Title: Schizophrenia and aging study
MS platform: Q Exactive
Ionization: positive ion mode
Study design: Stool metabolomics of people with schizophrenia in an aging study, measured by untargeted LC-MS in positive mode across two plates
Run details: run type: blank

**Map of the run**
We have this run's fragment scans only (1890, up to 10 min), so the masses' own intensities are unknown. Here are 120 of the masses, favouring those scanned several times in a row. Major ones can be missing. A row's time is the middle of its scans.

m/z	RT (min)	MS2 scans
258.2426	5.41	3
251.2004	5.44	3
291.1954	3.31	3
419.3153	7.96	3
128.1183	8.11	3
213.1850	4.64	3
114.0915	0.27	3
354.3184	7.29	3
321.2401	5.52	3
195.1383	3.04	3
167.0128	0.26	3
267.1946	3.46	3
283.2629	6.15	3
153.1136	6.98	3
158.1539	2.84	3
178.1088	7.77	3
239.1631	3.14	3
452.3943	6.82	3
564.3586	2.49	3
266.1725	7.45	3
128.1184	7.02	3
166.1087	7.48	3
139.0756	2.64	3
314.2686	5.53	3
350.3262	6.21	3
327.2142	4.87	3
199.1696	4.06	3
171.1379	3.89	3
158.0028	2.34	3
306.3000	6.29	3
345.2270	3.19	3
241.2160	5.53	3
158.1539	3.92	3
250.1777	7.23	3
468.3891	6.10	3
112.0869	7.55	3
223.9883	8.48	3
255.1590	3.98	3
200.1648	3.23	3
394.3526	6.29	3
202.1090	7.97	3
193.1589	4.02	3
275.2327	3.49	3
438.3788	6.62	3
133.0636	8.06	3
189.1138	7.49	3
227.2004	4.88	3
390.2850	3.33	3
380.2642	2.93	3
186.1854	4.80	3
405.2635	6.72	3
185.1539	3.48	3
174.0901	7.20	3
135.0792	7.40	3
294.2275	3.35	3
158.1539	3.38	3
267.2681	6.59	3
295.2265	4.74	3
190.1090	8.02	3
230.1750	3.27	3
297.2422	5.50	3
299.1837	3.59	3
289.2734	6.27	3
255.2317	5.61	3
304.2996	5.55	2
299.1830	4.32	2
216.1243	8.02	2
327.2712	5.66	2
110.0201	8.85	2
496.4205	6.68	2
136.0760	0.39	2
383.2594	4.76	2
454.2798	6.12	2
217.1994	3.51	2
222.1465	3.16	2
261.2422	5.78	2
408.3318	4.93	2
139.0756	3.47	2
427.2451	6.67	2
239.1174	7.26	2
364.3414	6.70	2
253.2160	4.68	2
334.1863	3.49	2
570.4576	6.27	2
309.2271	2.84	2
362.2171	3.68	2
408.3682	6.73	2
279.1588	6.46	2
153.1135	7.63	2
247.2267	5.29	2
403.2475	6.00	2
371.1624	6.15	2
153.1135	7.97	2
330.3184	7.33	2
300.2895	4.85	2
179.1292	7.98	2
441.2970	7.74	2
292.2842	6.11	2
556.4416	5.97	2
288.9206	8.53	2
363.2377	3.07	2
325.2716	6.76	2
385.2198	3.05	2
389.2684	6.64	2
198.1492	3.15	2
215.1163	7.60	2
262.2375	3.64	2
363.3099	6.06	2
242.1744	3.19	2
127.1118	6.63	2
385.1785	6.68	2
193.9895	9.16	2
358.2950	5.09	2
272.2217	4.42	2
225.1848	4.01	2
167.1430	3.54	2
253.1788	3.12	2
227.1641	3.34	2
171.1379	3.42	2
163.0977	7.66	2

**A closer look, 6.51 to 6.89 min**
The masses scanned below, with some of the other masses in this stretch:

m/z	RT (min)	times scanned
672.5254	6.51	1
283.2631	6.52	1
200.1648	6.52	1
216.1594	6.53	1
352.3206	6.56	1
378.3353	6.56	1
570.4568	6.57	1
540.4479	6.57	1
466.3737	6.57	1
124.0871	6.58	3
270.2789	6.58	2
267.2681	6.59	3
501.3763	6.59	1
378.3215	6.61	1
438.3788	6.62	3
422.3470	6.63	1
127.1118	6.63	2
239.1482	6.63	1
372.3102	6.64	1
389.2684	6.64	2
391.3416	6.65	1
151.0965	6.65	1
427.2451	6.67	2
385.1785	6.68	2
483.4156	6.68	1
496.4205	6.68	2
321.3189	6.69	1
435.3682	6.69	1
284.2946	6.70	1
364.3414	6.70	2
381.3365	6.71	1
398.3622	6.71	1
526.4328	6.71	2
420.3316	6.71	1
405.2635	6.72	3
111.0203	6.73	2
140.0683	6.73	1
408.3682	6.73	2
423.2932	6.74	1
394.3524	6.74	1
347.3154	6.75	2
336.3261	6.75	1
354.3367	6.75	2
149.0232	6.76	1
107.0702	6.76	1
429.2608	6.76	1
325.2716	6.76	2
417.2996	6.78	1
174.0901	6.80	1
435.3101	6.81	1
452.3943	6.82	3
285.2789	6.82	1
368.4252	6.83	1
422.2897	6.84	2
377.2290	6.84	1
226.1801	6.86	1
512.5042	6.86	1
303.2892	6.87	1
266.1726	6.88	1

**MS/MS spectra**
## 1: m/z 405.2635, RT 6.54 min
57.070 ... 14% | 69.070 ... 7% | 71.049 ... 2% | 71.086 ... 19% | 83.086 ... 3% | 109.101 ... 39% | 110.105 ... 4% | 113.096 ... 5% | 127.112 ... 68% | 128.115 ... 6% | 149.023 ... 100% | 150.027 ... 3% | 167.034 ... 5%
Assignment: Likely formula C24H36O5 ([M+H]+, ion C24H37O5+). (p = 0.96).
Peak assignments: m/z 57.070 C4H9+; m/z 69.070 C5H9+; m/z 71.086 C5H11+; m/z 109.101 C8H13+; m/z 113.096 C7H13O+; m/z 127.112 C8H15O+; m/z 149.023 C8H5O3+; m/z 167.034 C8H7O4+

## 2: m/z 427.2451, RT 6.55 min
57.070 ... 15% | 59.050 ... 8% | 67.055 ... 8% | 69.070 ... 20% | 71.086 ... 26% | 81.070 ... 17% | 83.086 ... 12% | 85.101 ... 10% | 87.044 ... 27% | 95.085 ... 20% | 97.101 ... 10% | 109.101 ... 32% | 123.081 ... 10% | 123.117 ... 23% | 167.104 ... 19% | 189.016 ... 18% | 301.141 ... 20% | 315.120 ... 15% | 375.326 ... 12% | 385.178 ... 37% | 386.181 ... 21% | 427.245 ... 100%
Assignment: Appears at about the same time as scan 1, and the two masses fit one molecule, C24H36O5, as [M+H]+ there and [M+Na]+ here. The ion is then C24H36NaO5+.
Structure candidates for C24H36O5 [M+Na]+, most likely first: CCCCC(CC)COC(=O)c1ccccc1C(=O)OCC(CC)CCC(C)=O (in silico), p=0.08; 2-O-octanoyl 1-O-octyl benzene-1,2-dicarboxylate, CCCCCCCCOC(=O)c1ccccc1C(=O)OC(=O)CCCCCCC, p=0.04; something else, p=0.88
Peak assignments: m/z 57.070 C4H9+; m/z 59.050 C3H7O+; m/z 67.055 C5H7+; m/z 69.070 C5H9+; m/z 71.086 C5H11+; m/z 81.070 C6H9+; m/z 83.086 C6H11+; m/z 85.101 C6H13+; m/z 87.044 C4H7O2+; m/z 95.085 C7H11+; m/z 97.101 C7H13+; m/z 109.101 C8H13+; m/z 167.104 C8H16NaO2+; m/z 189.016 C8H6NaO4+; m/z 301.141 C16H22NaO4+; m/z 315.120 C16H20NaO5+; m/z 427.245 C24H36NaO5+ (precursor)

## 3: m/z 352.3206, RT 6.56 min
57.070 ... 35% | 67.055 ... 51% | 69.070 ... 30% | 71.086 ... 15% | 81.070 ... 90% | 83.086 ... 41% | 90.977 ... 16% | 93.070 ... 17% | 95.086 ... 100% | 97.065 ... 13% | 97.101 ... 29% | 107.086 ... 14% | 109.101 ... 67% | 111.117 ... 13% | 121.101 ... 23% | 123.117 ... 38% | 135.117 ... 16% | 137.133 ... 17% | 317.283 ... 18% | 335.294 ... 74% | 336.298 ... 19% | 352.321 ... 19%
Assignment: Composition C22H42NO2+; not identified further. (p = 1.00).
Peak assignments: m/z 57.070 C4H9+; m/z 67.055 C5H7+; m/z 69.070 C5H9+; m/z 71.086 C5H11+; m/z 81.070 C6H9+; m/z 83.086 C6H11+; m/z 93.070 C7H9+; m/z 95.086 C7H11+; m/z 97.065 C6H9O+; m/z 97.101 C7H13+; m/z 107.086 C8H11+; m/z 109.101 C8H13+; m/z 111.117 C8H15+; m/z 135.117 C10H15+; m/z 137.133 C10H17+; m/z 317.283 C22H37O+ (loss of H2O + NH3); m/z 335.294 C22H39O2+ (loss of NH3); m/z 352.321 C22H42NO2+ (precursor)

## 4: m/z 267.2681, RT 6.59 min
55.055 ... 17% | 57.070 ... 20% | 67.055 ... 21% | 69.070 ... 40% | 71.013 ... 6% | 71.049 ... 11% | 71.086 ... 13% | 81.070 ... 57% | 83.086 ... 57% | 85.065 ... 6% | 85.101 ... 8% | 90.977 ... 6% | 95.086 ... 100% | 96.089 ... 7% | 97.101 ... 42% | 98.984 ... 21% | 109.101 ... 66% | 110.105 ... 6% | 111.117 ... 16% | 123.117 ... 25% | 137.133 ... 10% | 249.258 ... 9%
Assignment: Tentatively the lipid FOH 18:2 (C18H34O, [M+H]+). (p = 0.53).
Peak assignments: m/z 55.055 C4H7+; m/z 57.070 C4H9+; m/z 67.055 C5H7+; m/z 69.070 C5H9+; m/z 71.049 C4H7O+; m/z 71.086 C5H11+; m/z 81.070 C6H9+; m/z 83.086 C6H11+; m/z 85.065 C5H9O+; m/z 85.101 C6H13+; m/z 95.086 C7H11+; m/z 97.101 C7H13+; m/z 109.101 C8H13+; m/z 111.117 C8H15+; m/z 137.133 C10H17+; m/z 249.258 C18H33+ (loss of H2O)

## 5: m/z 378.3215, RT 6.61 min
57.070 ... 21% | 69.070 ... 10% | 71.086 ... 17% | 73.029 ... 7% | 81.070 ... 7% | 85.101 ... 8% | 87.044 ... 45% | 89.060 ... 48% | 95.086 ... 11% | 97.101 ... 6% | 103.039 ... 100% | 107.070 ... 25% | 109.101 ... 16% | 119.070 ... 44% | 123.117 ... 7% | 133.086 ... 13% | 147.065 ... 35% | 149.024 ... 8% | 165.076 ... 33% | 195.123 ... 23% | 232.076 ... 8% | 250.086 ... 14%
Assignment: Ranked ion formulas (unconfirmed): C20H44NO5+ 0.81. The first would be C20H40O5 as [M+NH4]+. If C20H44NO5+: assigned ions: 195.123 C8H19O5+, 165.076 C6H13O5+, 147.065 C6H11O4+, 119.070 C5H11O3+, 109.101 C8H13+, 107.070 C4H11O3+, 103.039 C4H7O3+, 97.101 C7H13+, 95.086 C7H11+, 87.044 C4H7O2+, 85.101 C6H13+, 81.070 C6H9+, 73.029 C3H5O2+, 71.086 C5H11+, 69.070 C5H9+, 57.070 C4H9+.

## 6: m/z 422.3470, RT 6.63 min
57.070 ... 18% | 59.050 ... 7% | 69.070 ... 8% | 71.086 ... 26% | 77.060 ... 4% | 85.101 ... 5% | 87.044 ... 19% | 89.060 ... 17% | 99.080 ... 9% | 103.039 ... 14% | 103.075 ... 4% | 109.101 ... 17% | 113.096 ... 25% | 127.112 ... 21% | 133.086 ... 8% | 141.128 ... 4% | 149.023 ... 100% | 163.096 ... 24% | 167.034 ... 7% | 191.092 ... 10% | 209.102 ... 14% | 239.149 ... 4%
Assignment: Likely formula C22H44O6 ([M+NH4]+, ion C22H48NO6+). (p = 0.86).
Peak assignments: m/z 57.070 C4H9+; m/z 59.050 C3H7O+; m/z 69.070 C5H9+; m/z 71.086 C5H11+; m/z 77.060 C3H9O2+; m/z 85.101 C6H13+; m/z 87.044 C4H7O2+; m/z 99.080 C6H11O+; m/z 103.039 C4H7O3+; m/z 109.101 C8H13+; m/z 113.096 C7H13O+; m/z 127.112 C8H15O+; m/z 141.128 C9H17O+; m/z 163.096 C7H15O4+; m/z 191.092 C8H15O5+; m/z 209.102 C8H17O6+

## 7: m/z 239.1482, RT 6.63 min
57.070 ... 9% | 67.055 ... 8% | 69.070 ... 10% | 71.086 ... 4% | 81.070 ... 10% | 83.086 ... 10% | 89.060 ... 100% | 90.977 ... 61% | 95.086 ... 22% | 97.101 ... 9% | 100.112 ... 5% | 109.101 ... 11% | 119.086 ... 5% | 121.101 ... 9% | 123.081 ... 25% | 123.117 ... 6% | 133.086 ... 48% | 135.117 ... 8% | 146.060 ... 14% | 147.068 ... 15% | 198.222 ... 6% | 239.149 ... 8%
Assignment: Ion formula probably C10H23O6+. May be an in-source fragment. (p = 0.81).
Peak assignments: m/z 57.070 C4H9+; m/z 67.055 C5H7+; m/z 69.070 C5H9+; m/z 71.086 C5H11+; m/z 81.070 C6H9+; m/z 83.086 C6H11+; m/z 89.060 C4H9O2+; m/z 95.086 C7H11+; m/z 97.101 C7H13+; m/z 109.101 C8H13+; m/z 119.086 C9H11+; m/z 133.086 C6H13O3+; m/z 239.149 C10H23O6+ (precursor)

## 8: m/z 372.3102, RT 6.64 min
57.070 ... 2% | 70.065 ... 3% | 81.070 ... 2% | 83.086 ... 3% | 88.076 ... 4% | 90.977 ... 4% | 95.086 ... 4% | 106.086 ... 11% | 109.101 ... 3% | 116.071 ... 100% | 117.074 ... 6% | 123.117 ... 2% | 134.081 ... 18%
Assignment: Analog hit: GABA-C16:0 | CCCCCCCCCCCCCCCC(=O)NCCCC(=O)O | [M+H]+ | delta +30.0106 | +CH2O. Ion C21H42NO4+, neutral C21H41NO4. The link is tentative.
Peak assignments: m/z 57.070 C4H9+; m/z 81.070 C6H9+; m/z 83.086 C6H11+; m/z 95.086 C7H11+; m/z 109.101 C8H13+; m/z 116.071 C5H10NO2+; m/z 134.081 C5H12NO3+

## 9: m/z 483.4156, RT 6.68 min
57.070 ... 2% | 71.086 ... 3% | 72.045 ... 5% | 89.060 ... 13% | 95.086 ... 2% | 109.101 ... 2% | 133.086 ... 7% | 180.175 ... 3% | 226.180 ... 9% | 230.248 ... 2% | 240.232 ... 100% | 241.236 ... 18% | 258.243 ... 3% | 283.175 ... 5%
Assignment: Ranked ion formulas (unconfirmed): C28H55N2O4+ 0.65. If C28H55N2O4+: assigned ions: 240.232 C15H30NO+, 226.180 C13H24NO2+, 72.045 C3H6NO+.

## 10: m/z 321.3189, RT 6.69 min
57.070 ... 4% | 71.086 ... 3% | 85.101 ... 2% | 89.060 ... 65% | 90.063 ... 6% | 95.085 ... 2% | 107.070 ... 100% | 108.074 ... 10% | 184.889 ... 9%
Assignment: Fragments with one fitting formula: 107.070 C4H11O3+, 89.060 C4H9O2+. Possible markers: 89.060 (polyethylene glycol unit).

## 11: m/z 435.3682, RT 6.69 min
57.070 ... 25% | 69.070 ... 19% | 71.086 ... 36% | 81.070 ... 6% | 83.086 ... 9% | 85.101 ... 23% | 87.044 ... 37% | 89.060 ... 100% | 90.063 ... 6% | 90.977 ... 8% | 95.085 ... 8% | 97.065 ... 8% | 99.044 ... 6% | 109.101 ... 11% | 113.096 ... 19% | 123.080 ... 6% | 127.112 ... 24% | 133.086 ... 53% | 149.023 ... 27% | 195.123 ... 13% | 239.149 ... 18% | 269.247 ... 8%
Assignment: Likely formula C24H50O6 ([M+H]+, ion C24H51O6+). (p = 0.93). Likely class: Organooxygen compounds.
Structure candidates for C24H50O6 [M+H]+, most likely first: CCCCCCCCCCCCCCOCCOCCOCCOCCOCCO, p=0.53; something else, p=0.47
Peak assignments: m/z 57.070 C4H9+; m/z 69.070 C5H9+; m/z 71.086 C5H11+; m/z 81.070 C6H9+; m/z 83.086 C6H11+; m/z 85.101 C6H13+; m/z 87.044 C4H7O2+; m/z 95.085 C7H11+; m/z 97.065 C6H9O+; m/z 99.044 C5H7O2+; m/z 109.101 C8H13+; m/z 113.096 C7H13O+; m/z 127.112 C8H15O+; m/z 195.123 C8H19O5+; m/z 239.149 C10H23O6+

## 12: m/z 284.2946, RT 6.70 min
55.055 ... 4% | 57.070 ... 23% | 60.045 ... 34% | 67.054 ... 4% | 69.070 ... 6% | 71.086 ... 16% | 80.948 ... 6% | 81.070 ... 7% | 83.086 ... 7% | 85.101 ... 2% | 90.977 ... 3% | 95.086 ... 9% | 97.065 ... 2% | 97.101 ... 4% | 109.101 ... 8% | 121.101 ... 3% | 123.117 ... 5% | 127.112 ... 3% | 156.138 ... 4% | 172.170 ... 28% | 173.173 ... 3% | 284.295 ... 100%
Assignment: Composition C18H38NO+; not identified further. This ion alone may not settle the call. (p = 0.95).
Peak assignments: m/z 55.055 C4H7+; m/z 57.070 C4H9+; m/z 67.054 C5H7+; m/z 69.070 C5H9+; m/z 71.086 C5H11+; m/z 81.070 C6H9+; m/z 83.086 C6H11+; m/z 85.101 C6H13+; m/z 95.086 C7H11+; m/z 97.065 C6H9O+; m/z 97.101 C7H13+; m/z 109.101 C8H13+; m/z 127.112 C8H15O+; m/z 156.138 C9H18NO+; m/z 172.170 C10H22NO+; m/z 284.295 C18H38NO+ (precursor)

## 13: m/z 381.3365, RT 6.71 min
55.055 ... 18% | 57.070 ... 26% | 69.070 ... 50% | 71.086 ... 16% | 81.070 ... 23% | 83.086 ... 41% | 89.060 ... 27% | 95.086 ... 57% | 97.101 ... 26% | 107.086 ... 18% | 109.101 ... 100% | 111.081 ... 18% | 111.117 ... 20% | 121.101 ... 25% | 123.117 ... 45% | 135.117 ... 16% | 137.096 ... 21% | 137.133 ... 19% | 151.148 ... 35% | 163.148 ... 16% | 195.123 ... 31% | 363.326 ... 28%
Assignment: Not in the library, but it fragments like FA 22:1 offset by +42.0106 = +C2H2O. Formula C24H44O3, [M+H]+. Treat the relationship as a lead only.
Peak assignments: m/z 55.055 C4H7+; m/z 57.070 C4H9+; m/z 69.070 C5H9+; m/z 71.086 C5H11+; m/z 81.070 C6H9+; m/z 83.086 C6H11+; m/z 95.086 C7H11+; m/z 97.101 C7H13+; m/z 107.086 C8H11+; m/z 109.101 C8H13+; m/z 111.081 C7H11O+; m/z 111.117 C8H15+; m/z 135.117 C10H15+; m/z 137.096 C9H13O+; m/z 137.133 C10H17+; m/z 151.148 C11H19+; m/z 163.148 C12H19+; m/z 363.326 C24H43O2+ (loss of H2O)

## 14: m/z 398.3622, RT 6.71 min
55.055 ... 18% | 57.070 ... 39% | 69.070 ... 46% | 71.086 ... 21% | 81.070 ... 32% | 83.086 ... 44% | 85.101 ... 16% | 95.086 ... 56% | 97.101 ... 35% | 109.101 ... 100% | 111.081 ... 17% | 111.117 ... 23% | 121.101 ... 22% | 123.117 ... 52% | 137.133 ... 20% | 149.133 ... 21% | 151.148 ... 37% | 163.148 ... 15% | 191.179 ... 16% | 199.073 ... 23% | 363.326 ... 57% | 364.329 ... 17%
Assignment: Appears at about the same time as scan 13, and together they fit one molecule, C24H44O3, as [M+H]+ there and [M+NH4]+ here. The ion is then C24H48NO3+.
Peak assignments: m/z 55.055 C4H7+; m/z 57.070 C4H9+; m/z 69.070 C5H9+; m/z 71.086 C5H11+; m/z 81.070 C6H9+; m/z 83.086 C6H11+; m/z 85.101 C6H13+; m/z 95.086 C7H11+; m/z 97.101 C7H13+; m/z 109.101 C8H13+; m/z 111.081 C7H11O+; m/z 111.117 C8H15+; m/z 137.133 C10H17+; m/z 149.133 C11H17+; m/z 151.148 C11H19+; m/z 163.148 C12H19+; m/z 191.179 C14H23+; m/z 363.326 C24H43O2+ (loss of H2O + NH3)

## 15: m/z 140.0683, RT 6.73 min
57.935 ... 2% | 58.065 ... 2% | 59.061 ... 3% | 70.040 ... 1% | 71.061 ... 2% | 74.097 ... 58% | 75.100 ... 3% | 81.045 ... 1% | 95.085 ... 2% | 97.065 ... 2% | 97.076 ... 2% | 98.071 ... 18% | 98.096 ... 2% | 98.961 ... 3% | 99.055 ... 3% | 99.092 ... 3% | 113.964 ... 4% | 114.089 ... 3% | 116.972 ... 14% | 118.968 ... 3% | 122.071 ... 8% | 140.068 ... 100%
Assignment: Fragments with one fitting formula: 99.055 C4H7N2O+, 98.071 C4H8N3+.

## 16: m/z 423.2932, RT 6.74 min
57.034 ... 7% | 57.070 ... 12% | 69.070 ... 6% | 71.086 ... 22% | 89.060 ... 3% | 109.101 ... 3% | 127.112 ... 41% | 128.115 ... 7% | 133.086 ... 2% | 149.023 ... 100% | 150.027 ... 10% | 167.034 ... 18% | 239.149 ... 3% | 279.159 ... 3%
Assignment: Likely formula C24H36O5 ([M+NH4]+, ion C24H40NO5+). What was isolated is the M+1 isotope of that ion. (p = 0.84)

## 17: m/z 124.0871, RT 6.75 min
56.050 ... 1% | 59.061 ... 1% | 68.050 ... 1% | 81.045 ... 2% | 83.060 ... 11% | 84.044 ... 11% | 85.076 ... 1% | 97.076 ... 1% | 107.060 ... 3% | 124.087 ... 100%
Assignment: Composition C6H10N3+; not identified further. (p = 0.96).
Peak assignments: m/z 56.050 C3H6N+ (loss of C3H4N2); m/z 59.061 C2H7N2+ (loss of C4H3N); m/z 68.050 C4H6N+ (loss of C2H4N2); m/z 81.045 C4H5N2+ (loss of C2H5N); m/z 83.060 C4H7N2+ (loss of C2H3N); m/z 85.076 C4H9N2+ (loss of C2HN); m/z 97.076 C5H9N2+ (loss of HCN); m/z 107.060 C6H7N2+ (loss of NH3); m/z 124.087 C6H10N3+ (precursor)

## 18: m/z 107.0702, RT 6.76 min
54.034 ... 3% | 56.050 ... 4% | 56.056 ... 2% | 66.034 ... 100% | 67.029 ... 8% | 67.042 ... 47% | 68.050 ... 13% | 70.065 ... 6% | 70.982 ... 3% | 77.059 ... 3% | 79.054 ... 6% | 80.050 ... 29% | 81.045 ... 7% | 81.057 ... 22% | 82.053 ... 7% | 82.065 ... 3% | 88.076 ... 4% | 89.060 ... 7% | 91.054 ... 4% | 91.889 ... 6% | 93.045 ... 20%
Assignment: Fragments with one fitting formula: 89.060 C4H9O2+, 70.065 C4H8N+.

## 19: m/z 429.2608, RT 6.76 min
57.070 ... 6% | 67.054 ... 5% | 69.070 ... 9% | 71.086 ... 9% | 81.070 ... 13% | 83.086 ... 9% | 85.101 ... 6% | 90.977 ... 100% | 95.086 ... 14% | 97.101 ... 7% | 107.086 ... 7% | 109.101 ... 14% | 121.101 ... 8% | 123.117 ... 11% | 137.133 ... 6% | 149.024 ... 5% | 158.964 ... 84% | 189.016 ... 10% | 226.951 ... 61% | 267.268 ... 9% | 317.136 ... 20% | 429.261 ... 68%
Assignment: Likely formula C24H38O5 ([M+Na]+, ion C24H38NaO5+). Some main peaks are unassigned, so the spectrum may be mixed.

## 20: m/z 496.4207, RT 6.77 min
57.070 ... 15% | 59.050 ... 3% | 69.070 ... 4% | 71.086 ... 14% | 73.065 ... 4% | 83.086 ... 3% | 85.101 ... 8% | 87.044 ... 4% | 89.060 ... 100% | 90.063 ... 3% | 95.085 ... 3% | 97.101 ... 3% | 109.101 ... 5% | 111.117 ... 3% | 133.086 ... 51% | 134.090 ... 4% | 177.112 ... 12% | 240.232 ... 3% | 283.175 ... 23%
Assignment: Tentatively 3,6,9,12,15,18-Hexaoxadotriacontan-1-ol, CCCCCCCCCCCCCCOCCOCCOCCOCCOCCOCCO or a related isomer (C26H54O7, [M+NH4]+). (p = 0.57). Likely class: Organooxygen compounds.
Peak assignments: m/z 57.070 C4H9+; m/z 69.070 C5H9+; m/z 71.086 C5H11+; m/z 73.065 C4H9O+; m/z 85.101 C6H13+; m/z 87.044 C4H7O2+; m/z 109.101 C8H13+; m/z 283.175 C12H27O7+

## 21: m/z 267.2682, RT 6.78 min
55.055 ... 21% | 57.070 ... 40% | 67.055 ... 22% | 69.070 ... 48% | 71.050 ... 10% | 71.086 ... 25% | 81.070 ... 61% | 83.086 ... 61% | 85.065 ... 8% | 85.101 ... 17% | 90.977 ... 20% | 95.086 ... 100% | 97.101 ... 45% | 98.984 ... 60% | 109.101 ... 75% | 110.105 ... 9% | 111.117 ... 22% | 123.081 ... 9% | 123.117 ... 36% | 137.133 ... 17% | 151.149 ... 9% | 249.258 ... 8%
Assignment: Tentatively the lipid FOH 18:2 (C18H34O, [M+H]+). (p = 0.52).
Peak assignments: m/z 55.055 C4H7+; m/z 57.070 C4H9+; m/z 67.055 C5H7+; m/z 69.070 C5H9+; m/z 71.050 C4H7O+; m/z 71.086 C5H11+; m/z 81.070 C6H9+; m/z 83.086 C6H11+; m/z 85.065 C5H9O+; m/z 85.101 C6H13+; m/z 95.086 C7H11+; m/z 97.101 C7H13+; m/z 109.101 C8H13+; m/z 111.117 C8H15+; m/z 137.133 C10H17+; m/z 151.149 C11H19+; m/z 249.258 C18H33+ (loss of H2O)

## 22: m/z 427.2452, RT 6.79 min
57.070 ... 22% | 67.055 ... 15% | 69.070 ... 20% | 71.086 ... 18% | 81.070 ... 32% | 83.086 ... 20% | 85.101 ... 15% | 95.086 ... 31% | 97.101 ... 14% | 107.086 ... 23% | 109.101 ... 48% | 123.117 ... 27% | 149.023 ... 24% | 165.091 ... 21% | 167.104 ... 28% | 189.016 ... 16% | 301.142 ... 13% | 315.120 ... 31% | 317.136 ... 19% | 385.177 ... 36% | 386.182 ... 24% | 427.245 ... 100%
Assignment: This mass peaks at the same time as that of scan 1, and together they fit one molecule, C24H36O5, as [M+H]+ there and [M+Na]+ here. That would make the ion C24H36NaO5+.
Peak assignments: m/z 57.070 C4H9+; m/z 67.055 C5H7+; m/z 69.070 C5H9+; m/z 71.086 C5H11+; m/z 81.070 C6H9+; m/z 83.086 C6H11+; m/z 85.101 C6H13+; m/z 95.086 C7H11+; m/z 97.101 C7H13+; m/z 107.086 C8H11+; m/z 109.101 C8H13+; m/z 149.023 C8H5O3+; m/z 165.091 C10H13O2+; m/z 167.104 C8H16NaO2+; m/z 189.016 C8H6NaO4+; m/z 315.120 C16H20NaO5+; m/z 317.136 C16H22NaO5+; m/z 427.245 C24H36NaO5+ (precursor)

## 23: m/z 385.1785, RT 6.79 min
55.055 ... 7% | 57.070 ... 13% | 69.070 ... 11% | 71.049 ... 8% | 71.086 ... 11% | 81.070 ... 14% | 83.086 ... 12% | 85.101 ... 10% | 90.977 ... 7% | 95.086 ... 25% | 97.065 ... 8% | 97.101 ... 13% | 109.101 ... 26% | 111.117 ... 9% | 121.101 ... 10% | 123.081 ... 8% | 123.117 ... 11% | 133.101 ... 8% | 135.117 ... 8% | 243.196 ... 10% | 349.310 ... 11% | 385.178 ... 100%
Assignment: Ion formula probably C21H30KO4+. (p = 0.74).
Peak assignments: m/z 55.055 C4H7+; m/z 57.070 C4H9+; m/z 69.070 C5H9+; m/z 71.049 C4H7O+; m/z 71.086 C5H11+; m/z 81.070 C6H9+; m/z 83.086 C6H11+; m/z 85.101 C6H13+; m/z 95.086 C7H11+; m/z 97.065 C6H9O+; m/z 97.101 C7H13+; m/z 109.101 C8H13+; m/z 111.117 C8H15+; m/z 133.101 C10H13+; m/z 135.117 C10H15+; m/z 243.196 C14H27O3+; m/z 385.178 C21H30KO4+ (precursor)

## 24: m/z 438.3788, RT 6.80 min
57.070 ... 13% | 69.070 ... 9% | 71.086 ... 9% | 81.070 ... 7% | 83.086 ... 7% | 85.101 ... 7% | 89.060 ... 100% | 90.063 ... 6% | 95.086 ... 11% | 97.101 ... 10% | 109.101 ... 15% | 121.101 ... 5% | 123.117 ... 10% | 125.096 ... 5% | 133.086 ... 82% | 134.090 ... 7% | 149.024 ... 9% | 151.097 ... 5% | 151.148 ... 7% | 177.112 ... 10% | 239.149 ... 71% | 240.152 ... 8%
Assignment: Likely formula C23H48O6 ([M+NH4]+, ion C23H52NO6+). (p = 0.90).
Peak assignments: m/z 57.070 C4H9+; m/z 69.070 C5H9+; m/z 71.086 C5H11+; m/z 81.070 C6H9+; m/z 83.086 C6H11+; m/z 85.101 C6H13+; m/z 95.086 C7H11+; m/z 97.101 C7H13+; m/z 109.101 C8H13+; m/z 125.096 C8H13O+; m/z 151.097 C6H15O4+; m/z 151.148 C11H19+; m/z 239.149 C10H23O6+

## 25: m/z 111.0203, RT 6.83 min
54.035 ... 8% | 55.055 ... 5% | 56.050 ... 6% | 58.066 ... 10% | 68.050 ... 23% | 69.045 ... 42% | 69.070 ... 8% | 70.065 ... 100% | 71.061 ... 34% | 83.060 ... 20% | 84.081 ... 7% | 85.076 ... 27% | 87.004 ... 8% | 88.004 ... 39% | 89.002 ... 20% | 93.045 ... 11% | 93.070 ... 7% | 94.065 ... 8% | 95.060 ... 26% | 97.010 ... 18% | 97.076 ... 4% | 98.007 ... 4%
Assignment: No annotation.

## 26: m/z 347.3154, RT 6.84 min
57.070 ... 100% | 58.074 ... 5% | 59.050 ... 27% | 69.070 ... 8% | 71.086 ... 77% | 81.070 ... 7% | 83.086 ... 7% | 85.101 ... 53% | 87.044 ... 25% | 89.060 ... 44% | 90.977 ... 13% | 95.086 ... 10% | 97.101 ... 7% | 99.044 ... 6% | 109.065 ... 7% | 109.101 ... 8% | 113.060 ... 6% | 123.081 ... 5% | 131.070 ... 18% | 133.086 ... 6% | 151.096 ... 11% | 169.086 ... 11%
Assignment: Tentatively 2-[2-(2-tetradecoxyethoxy)ethoxy]ethanol, CCCCCCCCCCCCCCOCCOCCOCCO or a related isomer (C20H42O4, [M+H]+). (p = 0.52).
Peak assignments: m/z 57.070 C4H9+; m/z 59.050 C3H7O+; m/z 69.070 C5H9+; m/z 71.086 C5H11+; m/z 81.070 C6H9+; m/z 83.086 C6H11+; m/z 85.101 C6H13+; m/z 87.044 C4H7O2+; m/z 95.086 C7H11+; m/z 97.101 C7H13+; m/z 99.044 C5H7O2+; m/z 109.065 C7H9O+; m/z 109.101 C8H13+; m/z 113.060 C6H9O2+; m/z 131.070 C6H11O3+; m/z 151.096 C6H15O4+

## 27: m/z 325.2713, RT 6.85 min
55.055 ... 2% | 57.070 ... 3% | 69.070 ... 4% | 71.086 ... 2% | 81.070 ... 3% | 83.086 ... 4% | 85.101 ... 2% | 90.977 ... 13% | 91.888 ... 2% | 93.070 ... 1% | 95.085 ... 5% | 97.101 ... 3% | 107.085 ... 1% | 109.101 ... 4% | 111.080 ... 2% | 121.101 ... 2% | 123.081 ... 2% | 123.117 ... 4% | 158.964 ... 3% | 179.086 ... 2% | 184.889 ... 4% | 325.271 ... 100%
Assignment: Likely formula C18H38O3 ([M+Na]+, ion C18H38NaO3+). This ion alone may not settle the call. (p = 0.85).
Peak assignments: m/z 55.055 C4H7+; m/z 57.070 C4H9+; m/z 69.070 C5H9+; m/z 71.086 C5H11+; m/z 81.070 C6H9+; m/z 83.086 C6H11+; m/z 85.101 C6H13+; m/z 93.070 C7H9+; m/z 95.085 C7H11+; m/z 97.101 C7H13+; m/z 107.085 C8H11+; m/z 109.101 C8H13+; m/z 111.080 C7H11O+; m/z 325.271 C18H38NaO3+ (precursor)

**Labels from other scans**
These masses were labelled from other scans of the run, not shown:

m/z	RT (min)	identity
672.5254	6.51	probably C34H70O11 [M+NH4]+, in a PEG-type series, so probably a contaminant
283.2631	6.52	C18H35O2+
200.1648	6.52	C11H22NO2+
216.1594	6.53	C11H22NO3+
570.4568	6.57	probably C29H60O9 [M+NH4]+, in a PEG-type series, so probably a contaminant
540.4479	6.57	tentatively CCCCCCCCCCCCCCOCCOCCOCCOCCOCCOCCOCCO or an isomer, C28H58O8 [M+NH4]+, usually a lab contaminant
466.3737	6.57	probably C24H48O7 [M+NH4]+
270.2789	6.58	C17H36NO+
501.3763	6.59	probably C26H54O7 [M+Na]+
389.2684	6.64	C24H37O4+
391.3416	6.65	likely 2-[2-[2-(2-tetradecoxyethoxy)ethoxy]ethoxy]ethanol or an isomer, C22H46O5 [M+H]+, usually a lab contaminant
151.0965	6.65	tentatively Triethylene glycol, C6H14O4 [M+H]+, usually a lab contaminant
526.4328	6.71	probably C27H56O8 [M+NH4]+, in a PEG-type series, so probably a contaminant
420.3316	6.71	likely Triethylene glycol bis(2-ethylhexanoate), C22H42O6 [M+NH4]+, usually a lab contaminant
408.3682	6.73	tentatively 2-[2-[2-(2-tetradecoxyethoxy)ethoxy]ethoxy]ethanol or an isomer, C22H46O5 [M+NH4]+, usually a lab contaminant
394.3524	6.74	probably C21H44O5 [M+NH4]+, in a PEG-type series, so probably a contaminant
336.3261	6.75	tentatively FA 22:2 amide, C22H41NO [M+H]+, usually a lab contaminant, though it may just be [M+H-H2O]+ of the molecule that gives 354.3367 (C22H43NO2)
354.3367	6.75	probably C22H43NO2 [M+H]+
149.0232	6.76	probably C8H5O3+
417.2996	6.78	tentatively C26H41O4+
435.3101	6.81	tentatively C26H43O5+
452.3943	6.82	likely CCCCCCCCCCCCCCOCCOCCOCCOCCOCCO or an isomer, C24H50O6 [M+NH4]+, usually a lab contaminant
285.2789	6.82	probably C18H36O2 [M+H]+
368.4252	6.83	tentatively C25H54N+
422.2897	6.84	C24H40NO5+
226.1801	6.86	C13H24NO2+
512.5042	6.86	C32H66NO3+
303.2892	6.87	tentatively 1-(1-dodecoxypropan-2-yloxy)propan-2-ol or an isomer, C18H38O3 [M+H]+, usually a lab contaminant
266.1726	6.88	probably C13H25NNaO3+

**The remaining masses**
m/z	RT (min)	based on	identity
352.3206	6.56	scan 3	C22H42NO2+
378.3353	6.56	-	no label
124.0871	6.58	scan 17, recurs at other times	C6H10N3+ (perhaps background, or a peak's tail)
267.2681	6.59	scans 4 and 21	tentatively FOH 18:2, C18H34O [M+H]+
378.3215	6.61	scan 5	no label
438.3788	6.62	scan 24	probably C23H48O6 [M+NH4]+, in a PEG-type series, so probably a contaminant
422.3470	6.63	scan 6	probably C22H44O6 [M+NH4]+
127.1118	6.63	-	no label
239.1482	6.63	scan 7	tentatively C10H23O6+
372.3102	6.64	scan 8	probably C21H41NO4 [M+H]+
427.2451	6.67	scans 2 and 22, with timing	probably [M+Na]+ of the molecule that gives 405.2635 (C24H36O5)
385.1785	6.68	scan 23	tentatively C21H30KO4+
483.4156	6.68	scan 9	no label
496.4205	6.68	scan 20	tentatively 3,6,9,12,15,18-Hexaoxadotriacontan-1-ol or an isomer, C26H54O7 [M+NH4]+, usually a lab contaminant
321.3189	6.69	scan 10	no label
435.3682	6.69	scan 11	probably C24H50O6 [M+H]+
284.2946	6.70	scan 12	probably C18H38NO+
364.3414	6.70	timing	probably [M+NH4]+ of the molecule that gives 347.3154 (tentatively 2-[2-(2-tetradecoxyethoxy)ethoxy]ethanol or an isomer), usually a lab contaminant
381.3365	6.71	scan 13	probably C24H44O3 [M+H]+
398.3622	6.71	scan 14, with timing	probably [M+NH4]+ of the molecule that gives 381.3365 (C24H44O3)
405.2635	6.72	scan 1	probably C24H36O5 [M+H]+
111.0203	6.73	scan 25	no label
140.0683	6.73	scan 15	no label
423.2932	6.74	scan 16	perhaps an isotope peak of C24H40NO5+
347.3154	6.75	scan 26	tentatively 2-[2-(2-tetradecoxyethoxy)ethoxy]ethanol or an isomer, C20H42O4 [M+H]+, usually a lab contaminant
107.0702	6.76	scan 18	no label
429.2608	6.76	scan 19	probably C24H38O5 [M+Na]+ (the spectrum may be mixed)
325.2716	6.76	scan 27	probably C18H38O3 [M+Na]+
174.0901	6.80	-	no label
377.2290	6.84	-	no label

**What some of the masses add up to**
- At 6.71 min, 2 masses probably come from one molecule, C24H44O3: 381.3365 [M+H]+ and 398.3622 [M+NH4]+.
- At 6.72 min, 2 masses probably come from one molecule, C24H36O5: 405.2635 [M+H]+ and 427.2451 [M+Na]+.
- At 6.75 min, 2 masses probably come from one molecule, tentatively 2-[2-(2-tetradecoxyethoxy)ethoxy]ethanol or an isomer (C20H42O4), usually a lab contaminant: 347.3154 [M+H]+ and 364.3414 [M+NH4]+.